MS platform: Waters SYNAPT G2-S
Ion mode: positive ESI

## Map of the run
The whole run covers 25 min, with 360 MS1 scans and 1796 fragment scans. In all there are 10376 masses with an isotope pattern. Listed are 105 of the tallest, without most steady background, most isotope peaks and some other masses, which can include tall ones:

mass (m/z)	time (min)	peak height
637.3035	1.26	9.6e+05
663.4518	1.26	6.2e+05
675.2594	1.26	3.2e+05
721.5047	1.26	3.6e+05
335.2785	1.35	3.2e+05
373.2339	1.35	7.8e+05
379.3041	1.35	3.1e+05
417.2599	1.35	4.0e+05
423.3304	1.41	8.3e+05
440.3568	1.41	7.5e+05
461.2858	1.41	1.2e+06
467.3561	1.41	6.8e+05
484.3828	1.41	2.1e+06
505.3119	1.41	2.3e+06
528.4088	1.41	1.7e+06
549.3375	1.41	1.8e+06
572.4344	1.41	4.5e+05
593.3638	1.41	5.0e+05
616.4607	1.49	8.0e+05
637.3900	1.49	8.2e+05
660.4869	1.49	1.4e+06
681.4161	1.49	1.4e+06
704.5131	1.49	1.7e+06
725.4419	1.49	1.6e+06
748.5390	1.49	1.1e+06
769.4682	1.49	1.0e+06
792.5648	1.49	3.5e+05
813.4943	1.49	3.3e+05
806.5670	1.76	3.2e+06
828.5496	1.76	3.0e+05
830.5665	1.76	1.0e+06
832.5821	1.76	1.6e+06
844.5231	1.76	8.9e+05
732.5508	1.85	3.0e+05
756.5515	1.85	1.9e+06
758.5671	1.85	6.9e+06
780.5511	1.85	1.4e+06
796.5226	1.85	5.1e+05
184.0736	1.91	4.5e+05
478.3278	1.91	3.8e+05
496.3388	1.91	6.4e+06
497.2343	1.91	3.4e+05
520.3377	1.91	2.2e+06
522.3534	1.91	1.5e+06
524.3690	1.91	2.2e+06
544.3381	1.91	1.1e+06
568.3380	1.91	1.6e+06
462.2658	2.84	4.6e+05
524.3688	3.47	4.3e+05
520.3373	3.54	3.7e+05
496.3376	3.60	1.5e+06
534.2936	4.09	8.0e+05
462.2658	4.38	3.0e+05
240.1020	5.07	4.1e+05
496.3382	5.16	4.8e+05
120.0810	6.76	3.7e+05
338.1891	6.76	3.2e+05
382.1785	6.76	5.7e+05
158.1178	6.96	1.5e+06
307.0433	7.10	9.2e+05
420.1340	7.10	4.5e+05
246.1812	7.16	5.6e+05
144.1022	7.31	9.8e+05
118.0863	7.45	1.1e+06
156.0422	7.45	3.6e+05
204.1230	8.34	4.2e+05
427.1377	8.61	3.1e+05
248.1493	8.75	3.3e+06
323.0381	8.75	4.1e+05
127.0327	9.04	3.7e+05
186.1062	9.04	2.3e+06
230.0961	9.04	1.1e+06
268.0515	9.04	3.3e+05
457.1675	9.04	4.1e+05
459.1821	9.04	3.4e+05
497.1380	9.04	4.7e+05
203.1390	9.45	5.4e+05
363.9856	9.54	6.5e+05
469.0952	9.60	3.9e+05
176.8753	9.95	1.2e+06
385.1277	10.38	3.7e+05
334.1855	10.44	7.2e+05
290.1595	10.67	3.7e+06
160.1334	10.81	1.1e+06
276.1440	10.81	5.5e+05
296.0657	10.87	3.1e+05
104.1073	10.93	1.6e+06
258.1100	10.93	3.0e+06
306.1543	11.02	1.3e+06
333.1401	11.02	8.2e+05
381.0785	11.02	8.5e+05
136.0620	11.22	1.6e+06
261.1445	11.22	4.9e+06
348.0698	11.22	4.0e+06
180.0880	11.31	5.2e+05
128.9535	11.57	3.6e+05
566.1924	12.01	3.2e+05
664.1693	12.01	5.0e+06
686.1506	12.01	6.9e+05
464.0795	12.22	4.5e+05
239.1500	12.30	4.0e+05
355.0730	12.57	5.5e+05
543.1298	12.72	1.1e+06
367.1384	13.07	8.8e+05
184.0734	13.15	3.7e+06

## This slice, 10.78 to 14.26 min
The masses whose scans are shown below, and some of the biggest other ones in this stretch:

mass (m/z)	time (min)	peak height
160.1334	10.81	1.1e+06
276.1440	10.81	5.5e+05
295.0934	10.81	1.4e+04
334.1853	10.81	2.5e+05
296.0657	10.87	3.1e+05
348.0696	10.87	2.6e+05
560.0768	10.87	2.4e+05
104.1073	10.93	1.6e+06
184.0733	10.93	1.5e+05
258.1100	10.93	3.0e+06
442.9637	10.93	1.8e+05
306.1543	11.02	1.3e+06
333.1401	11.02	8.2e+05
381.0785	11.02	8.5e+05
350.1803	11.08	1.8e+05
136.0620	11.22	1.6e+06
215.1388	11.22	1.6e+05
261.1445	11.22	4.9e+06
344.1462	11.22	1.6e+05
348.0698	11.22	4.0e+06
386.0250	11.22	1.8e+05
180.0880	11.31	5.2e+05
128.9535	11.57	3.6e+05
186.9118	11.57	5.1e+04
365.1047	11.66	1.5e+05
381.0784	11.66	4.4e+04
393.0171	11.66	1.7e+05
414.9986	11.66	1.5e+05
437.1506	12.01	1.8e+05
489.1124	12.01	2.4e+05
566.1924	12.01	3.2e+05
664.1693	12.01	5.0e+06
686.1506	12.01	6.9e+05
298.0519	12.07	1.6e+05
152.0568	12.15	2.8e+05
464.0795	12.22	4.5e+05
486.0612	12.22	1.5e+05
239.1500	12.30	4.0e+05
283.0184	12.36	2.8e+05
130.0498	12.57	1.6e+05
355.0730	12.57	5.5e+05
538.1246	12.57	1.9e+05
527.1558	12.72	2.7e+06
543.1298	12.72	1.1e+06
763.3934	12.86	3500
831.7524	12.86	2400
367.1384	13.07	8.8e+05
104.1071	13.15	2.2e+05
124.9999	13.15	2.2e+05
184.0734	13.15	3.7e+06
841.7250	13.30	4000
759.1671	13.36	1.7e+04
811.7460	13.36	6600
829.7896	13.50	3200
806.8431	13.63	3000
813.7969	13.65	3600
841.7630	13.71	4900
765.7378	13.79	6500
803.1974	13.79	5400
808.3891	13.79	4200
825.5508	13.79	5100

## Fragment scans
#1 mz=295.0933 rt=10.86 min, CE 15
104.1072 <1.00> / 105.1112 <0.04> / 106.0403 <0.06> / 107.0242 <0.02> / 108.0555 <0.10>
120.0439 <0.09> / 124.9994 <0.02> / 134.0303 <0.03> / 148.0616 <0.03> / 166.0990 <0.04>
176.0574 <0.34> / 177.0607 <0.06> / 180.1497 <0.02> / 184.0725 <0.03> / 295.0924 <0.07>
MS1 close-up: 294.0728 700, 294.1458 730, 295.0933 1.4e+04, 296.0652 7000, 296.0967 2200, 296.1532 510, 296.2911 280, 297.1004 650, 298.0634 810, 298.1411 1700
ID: Small ions: 108.0555 C5H6N3+. Formula: undetermined. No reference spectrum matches.

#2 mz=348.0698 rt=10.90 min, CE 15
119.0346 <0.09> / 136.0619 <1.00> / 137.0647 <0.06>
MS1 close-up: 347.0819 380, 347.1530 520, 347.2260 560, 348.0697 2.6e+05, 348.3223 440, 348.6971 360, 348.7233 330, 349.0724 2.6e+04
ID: Likely adenosine 5'-monophosphate, Nc1ncnc2c1ncn2C1OC(COP(=O)(O)O)C(O)C1O or a close isomer (C10H14N5O7P, [M+H]+).
Possible structures for C10H14N5O7P [M+H]+ (probability): adenosine 5'-monophosphate, Nc1ncnc2c1ncn2C1OC(COP(=O)(O)O)C(O)C1O: 30%; 3'-AMP, Nc1ncnc2c1ncn2C1OC(CO)C(OP(=O)(O)O)C1O: 5%; 2'-Adenylic acid, Nc1ncnc2c1ncn2C1OC(CO)C(O)C1OP(=O)(O)O: 4%; other: 61%

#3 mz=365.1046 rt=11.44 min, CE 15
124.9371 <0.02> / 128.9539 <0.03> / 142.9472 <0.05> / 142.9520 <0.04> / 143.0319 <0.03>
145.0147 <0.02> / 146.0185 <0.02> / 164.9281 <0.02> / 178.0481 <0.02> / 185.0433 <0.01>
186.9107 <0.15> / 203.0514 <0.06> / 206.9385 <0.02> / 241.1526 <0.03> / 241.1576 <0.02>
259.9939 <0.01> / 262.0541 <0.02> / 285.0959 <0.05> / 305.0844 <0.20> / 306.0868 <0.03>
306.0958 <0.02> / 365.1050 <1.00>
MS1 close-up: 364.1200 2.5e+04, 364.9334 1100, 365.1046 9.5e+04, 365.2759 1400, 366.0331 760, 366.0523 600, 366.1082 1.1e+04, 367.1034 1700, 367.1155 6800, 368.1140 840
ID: Losses from the precursor: C2H4O2 to 305.0844. Ion formula probably C12H22NaO11+.

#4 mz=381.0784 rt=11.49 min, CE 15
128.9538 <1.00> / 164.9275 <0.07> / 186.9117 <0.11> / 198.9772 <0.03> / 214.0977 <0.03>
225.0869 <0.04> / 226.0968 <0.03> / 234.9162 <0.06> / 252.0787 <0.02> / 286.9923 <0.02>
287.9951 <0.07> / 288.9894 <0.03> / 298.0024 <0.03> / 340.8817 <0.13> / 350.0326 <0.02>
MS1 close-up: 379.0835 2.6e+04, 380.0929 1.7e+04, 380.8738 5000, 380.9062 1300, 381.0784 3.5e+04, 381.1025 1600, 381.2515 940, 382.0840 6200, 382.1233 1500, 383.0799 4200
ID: Reads as inorganic or metal-containing ion.

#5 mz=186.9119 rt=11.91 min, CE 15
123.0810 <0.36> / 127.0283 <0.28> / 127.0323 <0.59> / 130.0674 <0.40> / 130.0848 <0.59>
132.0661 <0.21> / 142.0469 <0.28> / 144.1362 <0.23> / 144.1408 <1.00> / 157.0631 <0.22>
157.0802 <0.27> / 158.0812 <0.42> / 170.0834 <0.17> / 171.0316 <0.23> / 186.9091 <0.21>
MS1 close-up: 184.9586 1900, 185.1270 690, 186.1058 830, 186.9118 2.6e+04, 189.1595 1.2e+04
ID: Formula: undetermined. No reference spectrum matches.

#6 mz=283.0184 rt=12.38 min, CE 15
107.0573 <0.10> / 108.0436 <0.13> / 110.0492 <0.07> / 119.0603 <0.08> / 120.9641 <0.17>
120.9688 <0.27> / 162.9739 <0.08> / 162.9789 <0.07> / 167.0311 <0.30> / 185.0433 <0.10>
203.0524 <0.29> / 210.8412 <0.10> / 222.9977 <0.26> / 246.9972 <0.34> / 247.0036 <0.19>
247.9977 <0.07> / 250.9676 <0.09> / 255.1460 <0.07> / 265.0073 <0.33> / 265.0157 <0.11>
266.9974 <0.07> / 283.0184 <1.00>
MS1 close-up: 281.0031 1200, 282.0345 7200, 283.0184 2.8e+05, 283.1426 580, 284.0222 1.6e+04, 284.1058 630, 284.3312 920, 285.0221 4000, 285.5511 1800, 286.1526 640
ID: Losses from the precursor: 2 H2O to 246.9972, C2H4O2 to 222.9977, HPO3 to 203.0524, H3PO4 to 185.0433. Composition C6H13NaO9P+; not identified further.

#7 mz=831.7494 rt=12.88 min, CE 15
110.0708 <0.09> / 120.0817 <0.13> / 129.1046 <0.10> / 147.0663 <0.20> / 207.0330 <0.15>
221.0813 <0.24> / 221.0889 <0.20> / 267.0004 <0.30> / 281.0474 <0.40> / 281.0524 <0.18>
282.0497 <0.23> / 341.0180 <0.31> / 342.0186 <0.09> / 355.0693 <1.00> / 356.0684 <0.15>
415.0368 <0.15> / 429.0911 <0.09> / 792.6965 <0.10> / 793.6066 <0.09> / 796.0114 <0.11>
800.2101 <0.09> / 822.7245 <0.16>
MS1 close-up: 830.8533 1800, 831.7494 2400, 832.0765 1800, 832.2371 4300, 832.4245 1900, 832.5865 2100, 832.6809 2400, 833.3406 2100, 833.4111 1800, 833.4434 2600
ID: Small ions: 120.0817 C8H10N+, 110.0708 C5H8N3+. Formula: undetermined. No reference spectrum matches. The spectrum may be mixed.

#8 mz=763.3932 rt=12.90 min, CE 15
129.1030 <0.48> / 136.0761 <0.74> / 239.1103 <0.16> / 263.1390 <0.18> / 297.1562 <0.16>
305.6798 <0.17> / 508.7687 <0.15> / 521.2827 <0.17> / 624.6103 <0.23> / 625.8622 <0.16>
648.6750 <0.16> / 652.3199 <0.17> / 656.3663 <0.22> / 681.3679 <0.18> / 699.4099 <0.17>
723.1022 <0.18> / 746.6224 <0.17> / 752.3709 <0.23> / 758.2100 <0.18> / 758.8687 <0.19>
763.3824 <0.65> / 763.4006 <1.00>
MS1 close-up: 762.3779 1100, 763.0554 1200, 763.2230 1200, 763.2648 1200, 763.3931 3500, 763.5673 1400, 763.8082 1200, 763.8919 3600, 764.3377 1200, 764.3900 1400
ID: Small ions: 136.0761 C8H10NO+, 129.1030 C6H13N2O+. Commonly read as 136.0761 (tyrosine immonium), though other structures fit. Formula: undetermined. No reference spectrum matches. The spectrum may be mixed.

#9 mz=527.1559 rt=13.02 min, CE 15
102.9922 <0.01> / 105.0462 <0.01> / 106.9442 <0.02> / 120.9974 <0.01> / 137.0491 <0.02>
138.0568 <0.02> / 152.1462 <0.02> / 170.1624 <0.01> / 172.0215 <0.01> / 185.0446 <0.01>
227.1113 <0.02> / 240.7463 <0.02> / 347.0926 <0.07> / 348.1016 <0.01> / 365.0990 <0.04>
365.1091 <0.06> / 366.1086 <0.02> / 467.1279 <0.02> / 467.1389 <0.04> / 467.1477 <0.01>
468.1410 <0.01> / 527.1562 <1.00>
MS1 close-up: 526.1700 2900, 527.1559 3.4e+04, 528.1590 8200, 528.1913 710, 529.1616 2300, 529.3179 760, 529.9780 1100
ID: Losses from the precursor: C6H12O6 to 347.0926. Fragments: 365.1091 C14H21O11+, 185.0446 C8H9O5+. Composition C18H32NaO16+; not identified further.

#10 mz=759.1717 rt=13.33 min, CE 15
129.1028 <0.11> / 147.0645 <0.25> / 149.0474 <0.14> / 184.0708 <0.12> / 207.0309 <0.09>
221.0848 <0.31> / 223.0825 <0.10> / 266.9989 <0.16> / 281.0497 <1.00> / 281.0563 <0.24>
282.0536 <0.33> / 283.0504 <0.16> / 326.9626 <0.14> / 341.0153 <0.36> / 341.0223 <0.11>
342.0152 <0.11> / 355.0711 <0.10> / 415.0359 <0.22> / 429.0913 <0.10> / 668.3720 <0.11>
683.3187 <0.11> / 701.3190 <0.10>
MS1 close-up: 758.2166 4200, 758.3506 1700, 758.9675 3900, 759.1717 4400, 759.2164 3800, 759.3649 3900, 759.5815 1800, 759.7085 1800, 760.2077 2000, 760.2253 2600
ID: Small ions: 129.1028 C6H13N2O+. Formula: undetermined. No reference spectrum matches. The spectrum may be mixed.

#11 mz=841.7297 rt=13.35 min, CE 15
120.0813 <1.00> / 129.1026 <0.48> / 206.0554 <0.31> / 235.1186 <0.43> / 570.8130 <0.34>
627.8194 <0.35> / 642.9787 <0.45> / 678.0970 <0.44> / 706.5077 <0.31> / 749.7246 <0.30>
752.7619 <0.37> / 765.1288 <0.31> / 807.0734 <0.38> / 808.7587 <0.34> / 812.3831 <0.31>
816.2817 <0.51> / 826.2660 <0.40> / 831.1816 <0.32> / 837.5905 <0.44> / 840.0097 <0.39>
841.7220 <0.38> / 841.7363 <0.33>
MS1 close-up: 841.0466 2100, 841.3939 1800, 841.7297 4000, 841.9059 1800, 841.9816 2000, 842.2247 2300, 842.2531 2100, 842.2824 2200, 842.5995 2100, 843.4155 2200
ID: Small ions: 129.1026 C6H13N2O+, 120.0813 C8H10N+. Commonly read as 120.0813 (phenylalanine immonium), though other structures fit. Formula: undetermined. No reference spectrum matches. The spectrum may be mixed.

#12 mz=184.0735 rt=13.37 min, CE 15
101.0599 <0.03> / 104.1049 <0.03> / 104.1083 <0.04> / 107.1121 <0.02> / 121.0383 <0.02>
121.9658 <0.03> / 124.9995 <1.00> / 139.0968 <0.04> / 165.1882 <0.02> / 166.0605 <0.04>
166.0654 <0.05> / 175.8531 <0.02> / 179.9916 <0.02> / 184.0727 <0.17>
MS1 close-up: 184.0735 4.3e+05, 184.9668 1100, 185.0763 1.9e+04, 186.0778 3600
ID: Losses from the precursor: C3H9N to 124.9995. Ion formula probably C5H15NO4P+. This scan alone may not settle the call.

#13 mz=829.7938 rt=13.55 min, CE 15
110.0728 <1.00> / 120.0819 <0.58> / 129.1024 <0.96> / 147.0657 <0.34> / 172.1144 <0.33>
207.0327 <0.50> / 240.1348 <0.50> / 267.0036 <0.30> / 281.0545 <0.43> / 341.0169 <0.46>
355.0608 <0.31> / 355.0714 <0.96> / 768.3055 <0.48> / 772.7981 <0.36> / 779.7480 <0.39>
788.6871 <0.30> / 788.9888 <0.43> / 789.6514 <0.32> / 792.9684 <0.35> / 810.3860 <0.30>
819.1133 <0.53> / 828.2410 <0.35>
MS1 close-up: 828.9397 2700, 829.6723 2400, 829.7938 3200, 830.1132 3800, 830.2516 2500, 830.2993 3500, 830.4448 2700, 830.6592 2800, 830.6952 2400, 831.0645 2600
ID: Small ions: 129.1024 C6H13N2O+. Formula: undetermined. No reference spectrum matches. The spectrum may be mixed.

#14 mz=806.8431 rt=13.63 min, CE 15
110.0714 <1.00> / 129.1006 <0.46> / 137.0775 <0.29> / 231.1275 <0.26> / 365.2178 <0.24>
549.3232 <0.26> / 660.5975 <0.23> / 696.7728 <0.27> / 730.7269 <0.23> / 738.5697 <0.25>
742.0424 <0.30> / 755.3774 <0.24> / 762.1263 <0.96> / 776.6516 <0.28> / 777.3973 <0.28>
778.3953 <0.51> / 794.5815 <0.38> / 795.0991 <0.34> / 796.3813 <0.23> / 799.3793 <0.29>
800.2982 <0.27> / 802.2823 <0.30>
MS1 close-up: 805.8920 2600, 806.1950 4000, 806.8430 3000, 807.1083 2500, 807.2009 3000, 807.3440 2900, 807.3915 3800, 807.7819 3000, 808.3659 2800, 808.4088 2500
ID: Small ions: 110.0714 C5H8N3+. Commonly read as 110.0714 (histidine immonium), though other structures fit. Formula: undetermined. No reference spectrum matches. The spectrum may be mixed.

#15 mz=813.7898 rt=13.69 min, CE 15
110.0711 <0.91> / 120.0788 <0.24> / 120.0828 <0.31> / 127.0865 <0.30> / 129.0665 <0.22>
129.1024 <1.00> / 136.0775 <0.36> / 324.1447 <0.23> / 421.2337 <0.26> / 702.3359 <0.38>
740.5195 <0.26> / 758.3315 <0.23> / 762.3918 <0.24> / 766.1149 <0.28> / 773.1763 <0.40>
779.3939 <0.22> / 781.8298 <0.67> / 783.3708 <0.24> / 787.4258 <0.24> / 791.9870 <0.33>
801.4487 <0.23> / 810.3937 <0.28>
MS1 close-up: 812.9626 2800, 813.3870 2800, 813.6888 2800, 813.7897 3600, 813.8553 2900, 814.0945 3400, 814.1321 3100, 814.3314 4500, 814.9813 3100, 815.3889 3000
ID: Small ions: 129.1024 C6H13N2O+, 110.0711 C5H8N3+. Commonly read as 110.0711 (histidine immonium), though other structures fit. Formula: undetermined. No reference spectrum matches. The spectrum may be mixed.

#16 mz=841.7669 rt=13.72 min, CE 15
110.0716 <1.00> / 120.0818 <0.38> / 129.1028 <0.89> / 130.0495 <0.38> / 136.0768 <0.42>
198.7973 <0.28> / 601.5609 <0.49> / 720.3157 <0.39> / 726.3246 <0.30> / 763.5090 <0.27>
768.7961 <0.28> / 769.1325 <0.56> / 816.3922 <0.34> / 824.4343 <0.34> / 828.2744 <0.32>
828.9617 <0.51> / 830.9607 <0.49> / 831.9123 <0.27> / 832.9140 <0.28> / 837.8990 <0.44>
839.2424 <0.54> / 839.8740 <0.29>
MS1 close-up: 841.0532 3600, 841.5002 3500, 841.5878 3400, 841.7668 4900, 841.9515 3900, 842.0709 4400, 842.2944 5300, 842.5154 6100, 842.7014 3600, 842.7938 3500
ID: Small ions: 130.0495 C5H8NO3+, 129.1028 C6H13N2O+. Formula: undetermined. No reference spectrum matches. The spectrum may be mixed.

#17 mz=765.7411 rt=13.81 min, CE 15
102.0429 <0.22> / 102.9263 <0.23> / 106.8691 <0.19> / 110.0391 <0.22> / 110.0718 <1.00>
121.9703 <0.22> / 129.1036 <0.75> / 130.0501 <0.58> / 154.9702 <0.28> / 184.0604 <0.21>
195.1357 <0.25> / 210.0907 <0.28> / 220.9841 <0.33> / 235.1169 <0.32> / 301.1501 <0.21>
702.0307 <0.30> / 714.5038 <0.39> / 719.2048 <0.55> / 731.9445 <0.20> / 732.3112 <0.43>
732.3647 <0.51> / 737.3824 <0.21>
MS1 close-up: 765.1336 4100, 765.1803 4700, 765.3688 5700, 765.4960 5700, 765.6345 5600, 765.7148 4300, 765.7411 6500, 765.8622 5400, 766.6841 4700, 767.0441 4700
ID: Small ions: 130.0501 C5H8NO3+. Formula: undetermined. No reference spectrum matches. The spectrum may be mixed.

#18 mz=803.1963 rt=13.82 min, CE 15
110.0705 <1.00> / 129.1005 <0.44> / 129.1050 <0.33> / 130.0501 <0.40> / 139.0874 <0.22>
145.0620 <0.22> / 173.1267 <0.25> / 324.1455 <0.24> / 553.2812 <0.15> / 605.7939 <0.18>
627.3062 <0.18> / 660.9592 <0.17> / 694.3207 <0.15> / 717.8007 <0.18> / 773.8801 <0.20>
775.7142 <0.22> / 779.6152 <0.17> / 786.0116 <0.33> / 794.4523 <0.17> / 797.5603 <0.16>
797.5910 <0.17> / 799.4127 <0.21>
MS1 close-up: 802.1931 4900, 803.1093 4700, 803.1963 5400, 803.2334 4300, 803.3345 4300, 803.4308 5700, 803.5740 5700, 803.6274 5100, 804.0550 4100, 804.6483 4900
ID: Small ions: 139.0874 C7H11N2O+, 130.0501 C5H8NO3+, 110.0705 C5H8N3+. Commonly read as 110.0705 (histidine immonium), though other structures fit. Formula: undetermined. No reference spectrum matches. The spectrum may be mixed.

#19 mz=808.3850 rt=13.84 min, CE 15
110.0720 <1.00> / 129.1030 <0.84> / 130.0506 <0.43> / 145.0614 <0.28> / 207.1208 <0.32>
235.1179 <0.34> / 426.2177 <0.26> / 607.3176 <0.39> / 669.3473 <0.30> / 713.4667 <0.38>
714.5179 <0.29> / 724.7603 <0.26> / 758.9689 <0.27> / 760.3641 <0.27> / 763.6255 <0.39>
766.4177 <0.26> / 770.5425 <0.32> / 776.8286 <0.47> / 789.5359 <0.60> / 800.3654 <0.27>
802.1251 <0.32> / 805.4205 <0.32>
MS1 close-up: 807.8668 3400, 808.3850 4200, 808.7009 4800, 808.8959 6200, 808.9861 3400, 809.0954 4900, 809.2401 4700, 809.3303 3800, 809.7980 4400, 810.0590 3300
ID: Small ions: 130.0506 C5H8NO3+, 129.1030 C6H13N2O+. Formula: undetermined. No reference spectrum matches. The spectrum may be mixed.

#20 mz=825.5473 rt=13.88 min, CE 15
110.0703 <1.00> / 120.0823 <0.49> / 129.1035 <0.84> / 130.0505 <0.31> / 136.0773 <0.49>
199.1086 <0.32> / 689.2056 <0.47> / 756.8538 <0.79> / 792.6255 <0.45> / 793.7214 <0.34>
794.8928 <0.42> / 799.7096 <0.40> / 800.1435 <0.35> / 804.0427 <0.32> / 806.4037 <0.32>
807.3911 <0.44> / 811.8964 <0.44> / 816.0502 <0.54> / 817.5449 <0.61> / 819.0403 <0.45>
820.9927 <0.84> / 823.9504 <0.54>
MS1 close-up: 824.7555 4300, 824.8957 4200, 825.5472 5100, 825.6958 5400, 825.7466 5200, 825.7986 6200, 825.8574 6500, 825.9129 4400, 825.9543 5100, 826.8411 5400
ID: Small ions: 130.0505 C5H8NO3+. Formula: undetermined. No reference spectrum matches. The spectrum may be mixed.

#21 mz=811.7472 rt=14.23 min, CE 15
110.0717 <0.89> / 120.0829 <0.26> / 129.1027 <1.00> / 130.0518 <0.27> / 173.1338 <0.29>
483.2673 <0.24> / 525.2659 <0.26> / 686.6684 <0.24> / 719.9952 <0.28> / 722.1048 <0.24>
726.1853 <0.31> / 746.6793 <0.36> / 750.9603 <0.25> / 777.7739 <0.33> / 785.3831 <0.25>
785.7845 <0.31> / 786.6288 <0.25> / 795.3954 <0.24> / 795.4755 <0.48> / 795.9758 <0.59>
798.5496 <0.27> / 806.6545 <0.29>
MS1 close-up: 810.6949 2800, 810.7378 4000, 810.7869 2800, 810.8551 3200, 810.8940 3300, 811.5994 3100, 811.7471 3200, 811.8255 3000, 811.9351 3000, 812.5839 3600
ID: Small ions: 129.1027 C6H13N2O+. Formula: undetermined. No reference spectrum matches. The spectrum may be mixed.

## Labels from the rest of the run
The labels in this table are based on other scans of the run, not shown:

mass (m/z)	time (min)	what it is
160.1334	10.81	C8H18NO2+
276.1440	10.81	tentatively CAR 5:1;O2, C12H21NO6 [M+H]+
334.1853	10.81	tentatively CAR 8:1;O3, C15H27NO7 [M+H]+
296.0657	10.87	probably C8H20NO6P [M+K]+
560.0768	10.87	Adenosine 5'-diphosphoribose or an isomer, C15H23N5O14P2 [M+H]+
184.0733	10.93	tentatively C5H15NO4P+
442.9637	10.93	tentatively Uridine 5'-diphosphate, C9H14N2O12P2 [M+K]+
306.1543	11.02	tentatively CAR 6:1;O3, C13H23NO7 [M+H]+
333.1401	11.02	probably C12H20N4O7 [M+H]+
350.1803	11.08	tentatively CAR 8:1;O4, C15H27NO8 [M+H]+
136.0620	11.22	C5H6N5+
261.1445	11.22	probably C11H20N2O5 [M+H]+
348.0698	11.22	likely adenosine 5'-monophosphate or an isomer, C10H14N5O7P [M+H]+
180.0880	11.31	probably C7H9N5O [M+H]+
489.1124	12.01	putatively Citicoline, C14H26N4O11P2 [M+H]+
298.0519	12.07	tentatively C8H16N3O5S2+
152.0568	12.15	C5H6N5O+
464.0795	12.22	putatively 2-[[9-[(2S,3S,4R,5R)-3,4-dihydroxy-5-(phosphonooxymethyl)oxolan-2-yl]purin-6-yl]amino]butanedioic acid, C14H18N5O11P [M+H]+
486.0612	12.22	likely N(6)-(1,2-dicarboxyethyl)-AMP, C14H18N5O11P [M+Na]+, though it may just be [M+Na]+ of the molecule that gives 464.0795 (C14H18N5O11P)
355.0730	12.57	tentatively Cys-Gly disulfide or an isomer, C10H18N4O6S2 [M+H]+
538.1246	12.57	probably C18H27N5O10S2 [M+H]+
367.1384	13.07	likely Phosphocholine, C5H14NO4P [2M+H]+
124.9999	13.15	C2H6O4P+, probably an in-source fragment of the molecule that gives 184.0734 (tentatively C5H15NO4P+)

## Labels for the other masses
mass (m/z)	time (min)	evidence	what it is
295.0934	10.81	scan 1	unlabelled
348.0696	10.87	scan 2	likely adenosine 5'-monophosphate or an isomer, C10H14N5O7P [M+H]+
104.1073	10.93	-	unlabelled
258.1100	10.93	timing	probably [M+H]+ of the molecule that gives 296.0657 (C8H20NO6P)
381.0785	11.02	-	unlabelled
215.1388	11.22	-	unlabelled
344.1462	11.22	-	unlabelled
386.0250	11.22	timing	probably [M+K]+ of the molecule that gives 348.0698 (likely adenosine 5'-monophosphate or an isomer)
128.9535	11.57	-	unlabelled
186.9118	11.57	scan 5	unlabelled
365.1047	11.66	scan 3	tentatively C12H22NaO11+
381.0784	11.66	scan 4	probably an inorganic or metal-containing ion
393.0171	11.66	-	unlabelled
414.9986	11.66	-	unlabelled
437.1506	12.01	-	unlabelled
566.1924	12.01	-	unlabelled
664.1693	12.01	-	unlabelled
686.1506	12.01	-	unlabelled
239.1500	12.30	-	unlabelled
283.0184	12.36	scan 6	probably C6H13NaO9P+
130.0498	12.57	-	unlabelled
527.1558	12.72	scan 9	probably C18H32NaO16+
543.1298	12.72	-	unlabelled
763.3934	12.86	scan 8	unlabelled
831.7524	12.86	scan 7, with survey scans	probably an isotope peak of 831.4181
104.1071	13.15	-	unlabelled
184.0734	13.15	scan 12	tentatively C5H15NO4P+
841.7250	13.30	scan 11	unlabelled
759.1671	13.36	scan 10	unlabelled
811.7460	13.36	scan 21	unlabelled
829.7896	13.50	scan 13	unlabelled
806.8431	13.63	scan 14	unlabelled
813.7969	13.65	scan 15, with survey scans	probably an isotope peak of 813.1467
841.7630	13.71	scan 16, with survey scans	probably an isotope peak of 840.7468
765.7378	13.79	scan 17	unlabelled
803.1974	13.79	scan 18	unlabelled
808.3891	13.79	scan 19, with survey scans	probably an isotope peak of 807.8832
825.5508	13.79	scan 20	unlabelled

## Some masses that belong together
- At 10.87 min, 2 masses probably come from one molecule, C8H20NO6P: 296.0657 [M+K]+ and 258.1100 [M+H]+.
- At 11.22 min, 2 masses probably come from one molecule, likely adenosine 5'-monophosphate or an isomer (C10H14N5O7P): 348.0698 [M+H]+ and 386.0250 [M+K]+.